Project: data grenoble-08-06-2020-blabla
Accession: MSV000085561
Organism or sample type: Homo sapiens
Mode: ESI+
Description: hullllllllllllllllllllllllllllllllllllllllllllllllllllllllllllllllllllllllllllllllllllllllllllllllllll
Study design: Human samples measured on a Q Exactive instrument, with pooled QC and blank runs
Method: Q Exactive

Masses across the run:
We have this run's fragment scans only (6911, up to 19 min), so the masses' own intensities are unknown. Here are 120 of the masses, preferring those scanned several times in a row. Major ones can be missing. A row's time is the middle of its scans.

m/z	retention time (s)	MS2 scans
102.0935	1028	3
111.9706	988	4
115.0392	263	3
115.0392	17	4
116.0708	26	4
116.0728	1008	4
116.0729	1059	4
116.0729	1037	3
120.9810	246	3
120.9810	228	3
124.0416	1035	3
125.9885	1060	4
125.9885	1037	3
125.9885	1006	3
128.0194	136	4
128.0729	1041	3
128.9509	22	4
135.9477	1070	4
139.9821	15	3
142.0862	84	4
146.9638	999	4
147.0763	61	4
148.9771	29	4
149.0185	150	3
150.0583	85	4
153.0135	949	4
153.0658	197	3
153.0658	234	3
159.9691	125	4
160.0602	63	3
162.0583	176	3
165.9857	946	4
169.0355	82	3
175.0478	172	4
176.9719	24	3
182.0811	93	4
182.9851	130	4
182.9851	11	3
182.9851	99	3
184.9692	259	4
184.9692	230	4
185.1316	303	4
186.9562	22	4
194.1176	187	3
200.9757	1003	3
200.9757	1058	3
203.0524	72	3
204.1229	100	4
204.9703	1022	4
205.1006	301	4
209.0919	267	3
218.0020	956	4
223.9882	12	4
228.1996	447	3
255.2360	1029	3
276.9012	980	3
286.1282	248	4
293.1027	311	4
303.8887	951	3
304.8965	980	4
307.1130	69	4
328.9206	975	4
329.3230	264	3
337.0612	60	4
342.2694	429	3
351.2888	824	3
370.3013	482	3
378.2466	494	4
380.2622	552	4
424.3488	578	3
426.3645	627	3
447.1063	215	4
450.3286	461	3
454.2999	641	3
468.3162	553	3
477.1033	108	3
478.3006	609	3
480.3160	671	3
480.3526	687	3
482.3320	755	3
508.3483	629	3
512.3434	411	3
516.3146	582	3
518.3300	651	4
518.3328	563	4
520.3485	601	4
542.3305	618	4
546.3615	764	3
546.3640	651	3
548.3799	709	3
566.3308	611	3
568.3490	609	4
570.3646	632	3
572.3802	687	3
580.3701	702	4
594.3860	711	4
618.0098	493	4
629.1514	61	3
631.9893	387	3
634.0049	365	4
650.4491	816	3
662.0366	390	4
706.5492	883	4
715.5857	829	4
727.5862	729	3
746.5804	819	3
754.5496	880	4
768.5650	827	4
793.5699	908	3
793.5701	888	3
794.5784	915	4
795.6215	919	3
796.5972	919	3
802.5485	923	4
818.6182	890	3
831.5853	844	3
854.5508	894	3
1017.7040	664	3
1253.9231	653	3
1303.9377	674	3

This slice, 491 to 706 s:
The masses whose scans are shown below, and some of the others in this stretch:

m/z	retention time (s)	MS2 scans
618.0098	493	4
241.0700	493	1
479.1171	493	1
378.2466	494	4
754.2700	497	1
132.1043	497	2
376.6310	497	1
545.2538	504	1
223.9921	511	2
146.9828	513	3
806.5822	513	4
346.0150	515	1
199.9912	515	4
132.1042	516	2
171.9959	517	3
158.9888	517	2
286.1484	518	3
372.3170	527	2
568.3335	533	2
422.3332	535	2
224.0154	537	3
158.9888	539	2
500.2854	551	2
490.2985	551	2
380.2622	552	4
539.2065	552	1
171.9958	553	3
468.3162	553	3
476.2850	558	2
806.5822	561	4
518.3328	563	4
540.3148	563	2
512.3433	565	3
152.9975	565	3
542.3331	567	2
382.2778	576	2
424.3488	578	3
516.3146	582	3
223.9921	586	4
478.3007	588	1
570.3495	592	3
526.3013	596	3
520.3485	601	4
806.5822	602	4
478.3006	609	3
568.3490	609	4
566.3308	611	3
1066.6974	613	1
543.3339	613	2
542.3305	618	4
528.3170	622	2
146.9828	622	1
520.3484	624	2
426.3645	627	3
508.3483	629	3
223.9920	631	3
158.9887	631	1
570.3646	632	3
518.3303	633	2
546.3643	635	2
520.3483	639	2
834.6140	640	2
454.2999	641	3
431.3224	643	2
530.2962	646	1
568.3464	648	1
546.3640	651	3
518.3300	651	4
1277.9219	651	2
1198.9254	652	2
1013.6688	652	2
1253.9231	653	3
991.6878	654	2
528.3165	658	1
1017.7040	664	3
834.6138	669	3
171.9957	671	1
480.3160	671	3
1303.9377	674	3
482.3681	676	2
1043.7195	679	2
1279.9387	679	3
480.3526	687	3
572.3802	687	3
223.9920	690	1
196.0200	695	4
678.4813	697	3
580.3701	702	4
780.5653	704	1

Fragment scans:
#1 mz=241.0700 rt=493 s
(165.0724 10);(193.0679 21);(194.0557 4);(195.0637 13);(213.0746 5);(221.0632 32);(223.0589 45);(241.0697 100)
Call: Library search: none. No formula scored well. Precursor loses CO to 213.0746, CH4S to 193.0679.

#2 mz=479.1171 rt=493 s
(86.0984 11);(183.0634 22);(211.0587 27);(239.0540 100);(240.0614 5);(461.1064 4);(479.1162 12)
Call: Precursor ion composition C17H17F2N10O3S+; no structure assigned.

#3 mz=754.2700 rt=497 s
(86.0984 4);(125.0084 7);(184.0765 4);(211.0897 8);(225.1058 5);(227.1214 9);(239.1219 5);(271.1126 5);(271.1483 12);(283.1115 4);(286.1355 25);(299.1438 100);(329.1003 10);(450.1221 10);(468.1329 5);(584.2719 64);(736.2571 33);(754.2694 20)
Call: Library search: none. No formula scored well.

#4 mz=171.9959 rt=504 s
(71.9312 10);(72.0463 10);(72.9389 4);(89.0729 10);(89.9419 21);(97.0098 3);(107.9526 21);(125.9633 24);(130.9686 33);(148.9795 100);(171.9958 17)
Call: Likely inorganic or metal-containing ion. Estimated probability 0.80.

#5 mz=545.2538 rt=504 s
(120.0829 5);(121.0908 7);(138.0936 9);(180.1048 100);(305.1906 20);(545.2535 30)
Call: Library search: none. Candidate ion formulas, none certain: C29H36F3N4OS+ 0.13.

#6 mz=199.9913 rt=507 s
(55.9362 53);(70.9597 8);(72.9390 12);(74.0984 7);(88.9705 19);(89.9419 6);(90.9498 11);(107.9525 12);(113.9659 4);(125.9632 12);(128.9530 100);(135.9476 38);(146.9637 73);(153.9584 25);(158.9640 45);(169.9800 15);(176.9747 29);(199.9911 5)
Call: Likely inorganic or metal-containing ion. Estimated probability 0.80.

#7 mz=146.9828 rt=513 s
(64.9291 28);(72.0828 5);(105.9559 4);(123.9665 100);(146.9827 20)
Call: Likely inorganic or metal-containing ion. Estimated probability 0.80.

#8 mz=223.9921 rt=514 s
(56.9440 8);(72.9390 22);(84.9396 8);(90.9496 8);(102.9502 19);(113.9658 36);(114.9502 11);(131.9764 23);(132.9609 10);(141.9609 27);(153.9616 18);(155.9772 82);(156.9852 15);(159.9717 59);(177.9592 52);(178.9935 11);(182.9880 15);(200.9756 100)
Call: Likely inorganic or metal-containing ion. Estimated probability 0.80.

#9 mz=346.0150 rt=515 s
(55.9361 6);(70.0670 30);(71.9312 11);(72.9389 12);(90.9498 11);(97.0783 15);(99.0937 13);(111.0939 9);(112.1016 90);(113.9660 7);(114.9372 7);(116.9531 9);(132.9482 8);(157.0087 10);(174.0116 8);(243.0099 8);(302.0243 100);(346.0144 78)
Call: Probably not a sample metabolite as such: calcium adduct ion, CaC15H13NO4Cl+. Estimated probability 0.61.

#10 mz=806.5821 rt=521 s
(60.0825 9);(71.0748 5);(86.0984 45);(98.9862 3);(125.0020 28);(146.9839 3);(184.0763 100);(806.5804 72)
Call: The ion is C45H86KNO6P+. Another ion of the same compound would help confirm this. Estimated probability 0.94.
Fragment ions: m/z 184.0763 C12H10NO+; m/z 806.5804 C45H86KNO6P+ precursor

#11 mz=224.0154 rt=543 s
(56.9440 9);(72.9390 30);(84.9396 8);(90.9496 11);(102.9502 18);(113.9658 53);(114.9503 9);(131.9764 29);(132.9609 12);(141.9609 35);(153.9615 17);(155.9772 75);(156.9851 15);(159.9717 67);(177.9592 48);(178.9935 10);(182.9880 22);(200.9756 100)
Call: Likely inorganic or metal-containing ion. Estimated probability 0.80.

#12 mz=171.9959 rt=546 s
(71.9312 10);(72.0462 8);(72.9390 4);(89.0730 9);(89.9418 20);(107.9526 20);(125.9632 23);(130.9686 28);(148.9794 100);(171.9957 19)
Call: Likely inorganic or metal-containing ion. Estimated probability 0.80.

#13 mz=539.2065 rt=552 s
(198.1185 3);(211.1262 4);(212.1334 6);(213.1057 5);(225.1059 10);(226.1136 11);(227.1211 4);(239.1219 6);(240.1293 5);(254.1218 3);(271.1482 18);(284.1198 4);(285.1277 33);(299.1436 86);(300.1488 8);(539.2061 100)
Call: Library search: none. No formula scored well.

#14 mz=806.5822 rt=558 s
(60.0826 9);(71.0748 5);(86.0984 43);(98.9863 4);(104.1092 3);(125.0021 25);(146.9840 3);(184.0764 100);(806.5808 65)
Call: The ion is C45H86KNO6P+. Another ion of the same compound would help confirm this. Estimated probability 0.93.
Fragment ions: m/z 184.0764 C12H10NO+; m/z 806.5808 C45H86KNO6P+ precursor

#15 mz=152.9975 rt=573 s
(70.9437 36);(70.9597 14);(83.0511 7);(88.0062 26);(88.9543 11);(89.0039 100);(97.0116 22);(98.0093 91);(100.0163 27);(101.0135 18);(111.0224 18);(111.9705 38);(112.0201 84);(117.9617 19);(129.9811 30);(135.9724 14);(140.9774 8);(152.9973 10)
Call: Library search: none. No formula scored well. Precursor loses NH3 to 135.9724, H2O + NH3 to 117.9617.

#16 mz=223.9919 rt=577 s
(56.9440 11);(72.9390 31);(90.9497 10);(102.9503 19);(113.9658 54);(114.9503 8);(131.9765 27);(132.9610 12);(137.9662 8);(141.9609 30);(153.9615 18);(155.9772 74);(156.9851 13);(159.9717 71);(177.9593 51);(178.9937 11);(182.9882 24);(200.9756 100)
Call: Likely inorganic or metal-containing ion. Estimated probability 0.80.

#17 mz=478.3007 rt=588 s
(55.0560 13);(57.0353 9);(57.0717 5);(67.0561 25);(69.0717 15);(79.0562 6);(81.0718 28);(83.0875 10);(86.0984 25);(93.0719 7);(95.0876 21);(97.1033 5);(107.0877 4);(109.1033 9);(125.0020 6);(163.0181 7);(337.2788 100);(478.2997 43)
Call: Best ion formula, uncertain: C23H44NO9+. This spectrum alone may not be enough to confirm it.

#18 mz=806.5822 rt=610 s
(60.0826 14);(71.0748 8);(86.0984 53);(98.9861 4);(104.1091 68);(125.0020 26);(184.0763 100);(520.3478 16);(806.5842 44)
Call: Best ion formula, uncertain: C45H86KNO6P+. Another ion of the same compound would help confirm this.

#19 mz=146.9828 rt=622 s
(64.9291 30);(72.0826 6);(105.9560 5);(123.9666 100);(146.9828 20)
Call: Likely inorganic or metal-containing ion. Estimated probability 0.80.

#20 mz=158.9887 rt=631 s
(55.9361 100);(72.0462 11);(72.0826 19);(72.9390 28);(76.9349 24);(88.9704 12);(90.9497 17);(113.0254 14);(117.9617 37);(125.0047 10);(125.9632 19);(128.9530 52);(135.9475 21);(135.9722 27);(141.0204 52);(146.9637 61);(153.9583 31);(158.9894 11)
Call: Likely inorganic or metal-containing ion. Estimated probability 0.80.

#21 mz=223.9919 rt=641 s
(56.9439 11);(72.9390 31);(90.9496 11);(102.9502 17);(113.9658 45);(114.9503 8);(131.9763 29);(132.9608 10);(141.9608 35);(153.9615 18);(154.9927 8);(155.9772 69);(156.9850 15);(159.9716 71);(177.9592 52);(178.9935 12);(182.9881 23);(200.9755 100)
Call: Likely inorganic or metal-containing ion. Estimated probability 0.80.

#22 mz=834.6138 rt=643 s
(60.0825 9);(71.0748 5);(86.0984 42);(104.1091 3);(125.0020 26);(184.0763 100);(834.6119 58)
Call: The ion is C47H90KNO6P+. Another ion of the same compound would help confirm this. Estimated probability 0.98.
Fragment ions: m/z 184.0763 C12H10NO+; m/z 834.6119 C47H90KNO6P+ precursor

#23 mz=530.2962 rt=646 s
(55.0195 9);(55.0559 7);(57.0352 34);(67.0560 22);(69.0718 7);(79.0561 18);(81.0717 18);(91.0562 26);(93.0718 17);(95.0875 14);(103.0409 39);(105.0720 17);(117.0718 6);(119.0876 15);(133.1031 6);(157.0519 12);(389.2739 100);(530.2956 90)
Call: Best ion formula, uncertain: C27H40N5O6+. This spectrum alone may not be enough to confirm it.

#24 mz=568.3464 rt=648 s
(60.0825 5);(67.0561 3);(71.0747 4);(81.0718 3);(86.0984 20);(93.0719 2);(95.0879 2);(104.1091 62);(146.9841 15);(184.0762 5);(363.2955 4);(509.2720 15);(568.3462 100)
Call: Best ion formula, uncertain: C30H50NO9+. This spectrum alone may not be enough to confirm it.

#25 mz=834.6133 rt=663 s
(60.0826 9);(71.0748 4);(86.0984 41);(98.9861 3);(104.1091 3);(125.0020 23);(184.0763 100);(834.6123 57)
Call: The ion is C47H90KNO6P+. Another ion of the same compound would help confirm this. Estimated probability 0.98.
Fragment ions: m/z 184.0763 C12H10NO+; m/z 834.6123 C47H90KNO6P+ precursor

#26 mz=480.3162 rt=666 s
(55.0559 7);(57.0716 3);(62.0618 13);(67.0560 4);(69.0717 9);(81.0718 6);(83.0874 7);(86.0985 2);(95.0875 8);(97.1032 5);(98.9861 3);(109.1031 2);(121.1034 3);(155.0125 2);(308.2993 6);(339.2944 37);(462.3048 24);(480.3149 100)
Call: Best ion formula, uncertain: C23H46NO9+. This spectrum alone may not be enough to confirm it.

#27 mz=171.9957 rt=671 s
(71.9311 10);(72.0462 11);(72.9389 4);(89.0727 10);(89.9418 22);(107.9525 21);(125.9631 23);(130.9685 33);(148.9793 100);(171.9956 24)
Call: Likely inorganic or metal-containing ion. Estimated probability 0.80.

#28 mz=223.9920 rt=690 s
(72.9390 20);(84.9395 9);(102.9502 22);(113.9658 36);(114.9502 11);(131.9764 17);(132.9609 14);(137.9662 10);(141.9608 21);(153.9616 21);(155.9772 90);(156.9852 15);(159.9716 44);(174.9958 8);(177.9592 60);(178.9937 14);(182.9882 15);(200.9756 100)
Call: Likely inorganic or metal-containing ion. Estimated probability 0.80.

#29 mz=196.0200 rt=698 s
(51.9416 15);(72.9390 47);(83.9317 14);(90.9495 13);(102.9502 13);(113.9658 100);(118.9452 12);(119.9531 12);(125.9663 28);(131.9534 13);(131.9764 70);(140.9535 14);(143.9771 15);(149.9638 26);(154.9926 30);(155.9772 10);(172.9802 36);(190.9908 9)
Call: Likely inorganic or metal-containing ion. Estimated probability 0.80.

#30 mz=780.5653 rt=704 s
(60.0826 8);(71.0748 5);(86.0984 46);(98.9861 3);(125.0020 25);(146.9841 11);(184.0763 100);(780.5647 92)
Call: Best ion formula, uncertain: C43H84KNO6P+. Another ion of the same compound would help confirm this. Estimated probability 0.60.
Fragment ions: m/z 184.0763 C12H10NO+; m/z 780.5647 C43H84KNO6P+ precursor

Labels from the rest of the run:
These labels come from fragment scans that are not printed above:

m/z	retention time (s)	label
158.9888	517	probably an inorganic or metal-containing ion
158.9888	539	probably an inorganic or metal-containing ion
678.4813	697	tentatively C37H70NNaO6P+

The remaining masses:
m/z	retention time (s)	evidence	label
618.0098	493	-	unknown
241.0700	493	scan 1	unknown
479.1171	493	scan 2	C17H17F2N10O3S+
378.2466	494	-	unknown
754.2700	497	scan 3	unknown
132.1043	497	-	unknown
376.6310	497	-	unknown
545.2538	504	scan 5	unknown
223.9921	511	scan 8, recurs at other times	probably an inorganic or metal-containing ion (perhaps background, or a peak's tail)
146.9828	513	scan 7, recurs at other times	probably an inorganic or metal-containing ion (perhaps background, or a peak's tail)
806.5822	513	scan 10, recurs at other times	probably C45H86KNO6P+ (perhaps background, or a peak's tail)
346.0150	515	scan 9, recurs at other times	probably a calcium adduct ion (perhaps background, or a peak's tail)
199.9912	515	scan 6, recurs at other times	probably an inorganic or metal-containing ion (perhaps background, or a peak's tail)
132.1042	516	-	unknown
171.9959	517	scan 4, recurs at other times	probably an inorganic or metal-containing ion (perhaps background, or a peak's tail)
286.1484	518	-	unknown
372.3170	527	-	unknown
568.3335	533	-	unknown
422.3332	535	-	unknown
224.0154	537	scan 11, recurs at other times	probably an inorganic or metal-containing ion (perhaps background, or a peak's tail)
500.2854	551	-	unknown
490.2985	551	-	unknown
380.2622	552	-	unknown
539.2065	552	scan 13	unknown
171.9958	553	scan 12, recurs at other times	probably an inorganic or metal-containing ion (perhaps background, or a peak's tail)
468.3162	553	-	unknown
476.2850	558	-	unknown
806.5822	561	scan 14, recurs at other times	probably C45H86KNO6P+ (perhaps background, or a peak's tail)
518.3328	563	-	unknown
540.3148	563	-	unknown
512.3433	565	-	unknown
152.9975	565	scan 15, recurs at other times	unknown (perhaps background, or a peak's tail)
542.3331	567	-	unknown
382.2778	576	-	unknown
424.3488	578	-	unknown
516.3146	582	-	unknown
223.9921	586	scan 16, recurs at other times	probably an inorganic or metal-containing ion (perhaps background, or a peak's tail)
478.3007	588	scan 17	tentatively C23H44NO9+
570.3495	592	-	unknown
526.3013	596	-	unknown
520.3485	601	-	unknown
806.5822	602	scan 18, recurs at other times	tentatively C45H86KNO6P+ (perhaps background, or a peak's tail)
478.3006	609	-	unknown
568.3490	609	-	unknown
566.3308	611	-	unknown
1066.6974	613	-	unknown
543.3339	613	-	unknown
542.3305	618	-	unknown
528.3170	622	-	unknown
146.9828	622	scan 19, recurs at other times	probably an inorganic or metal-containing ion (perhaps background, or a peak's tail)
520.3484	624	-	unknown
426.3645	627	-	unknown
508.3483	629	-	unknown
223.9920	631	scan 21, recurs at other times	probably an inorganic or metal-containing ion (perhaps background, or a peak's tail)
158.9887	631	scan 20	probably an inorganic or metal-containing ion
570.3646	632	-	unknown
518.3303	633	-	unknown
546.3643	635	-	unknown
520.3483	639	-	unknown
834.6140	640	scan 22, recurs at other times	probably C47H90KNO6P+ (perhaps background, or a peak's tail)
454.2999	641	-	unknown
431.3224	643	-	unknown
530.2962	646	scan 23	tentatively C27H40N5O6+
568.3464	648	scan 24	tentatively C30H50NO9+
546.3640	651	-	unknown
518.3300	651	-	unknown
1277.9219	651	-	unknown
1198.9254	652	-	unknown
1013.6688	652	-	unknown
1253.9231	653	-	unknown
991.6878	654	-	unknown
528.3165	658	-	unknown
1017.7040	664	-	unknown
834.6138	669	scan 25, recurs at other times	probably C47H90KNO6P+ (perhaps background, or a peak's tail)
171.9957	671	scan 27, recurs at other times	probably an inorganic or metal-containing ion (perhaps background, or a peak's tail)
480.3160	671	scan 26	tentatively C23H46NO9+
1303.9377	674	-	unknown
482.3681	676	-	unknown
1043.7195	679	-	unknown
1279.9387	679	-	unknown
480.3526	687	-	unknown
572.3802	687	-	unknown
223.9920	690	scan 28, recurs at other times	probably an inorganic or metal-containing ion (perhaps background, or a peak's tail)
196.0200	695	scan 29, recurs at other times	probably an inorganic or metal-containing ion (perhaps background, or a peak's tail)
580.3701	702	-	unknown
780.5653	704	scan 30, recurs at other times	tentatively C43H84KNO6P+ (perhaps background, or a peak's tail)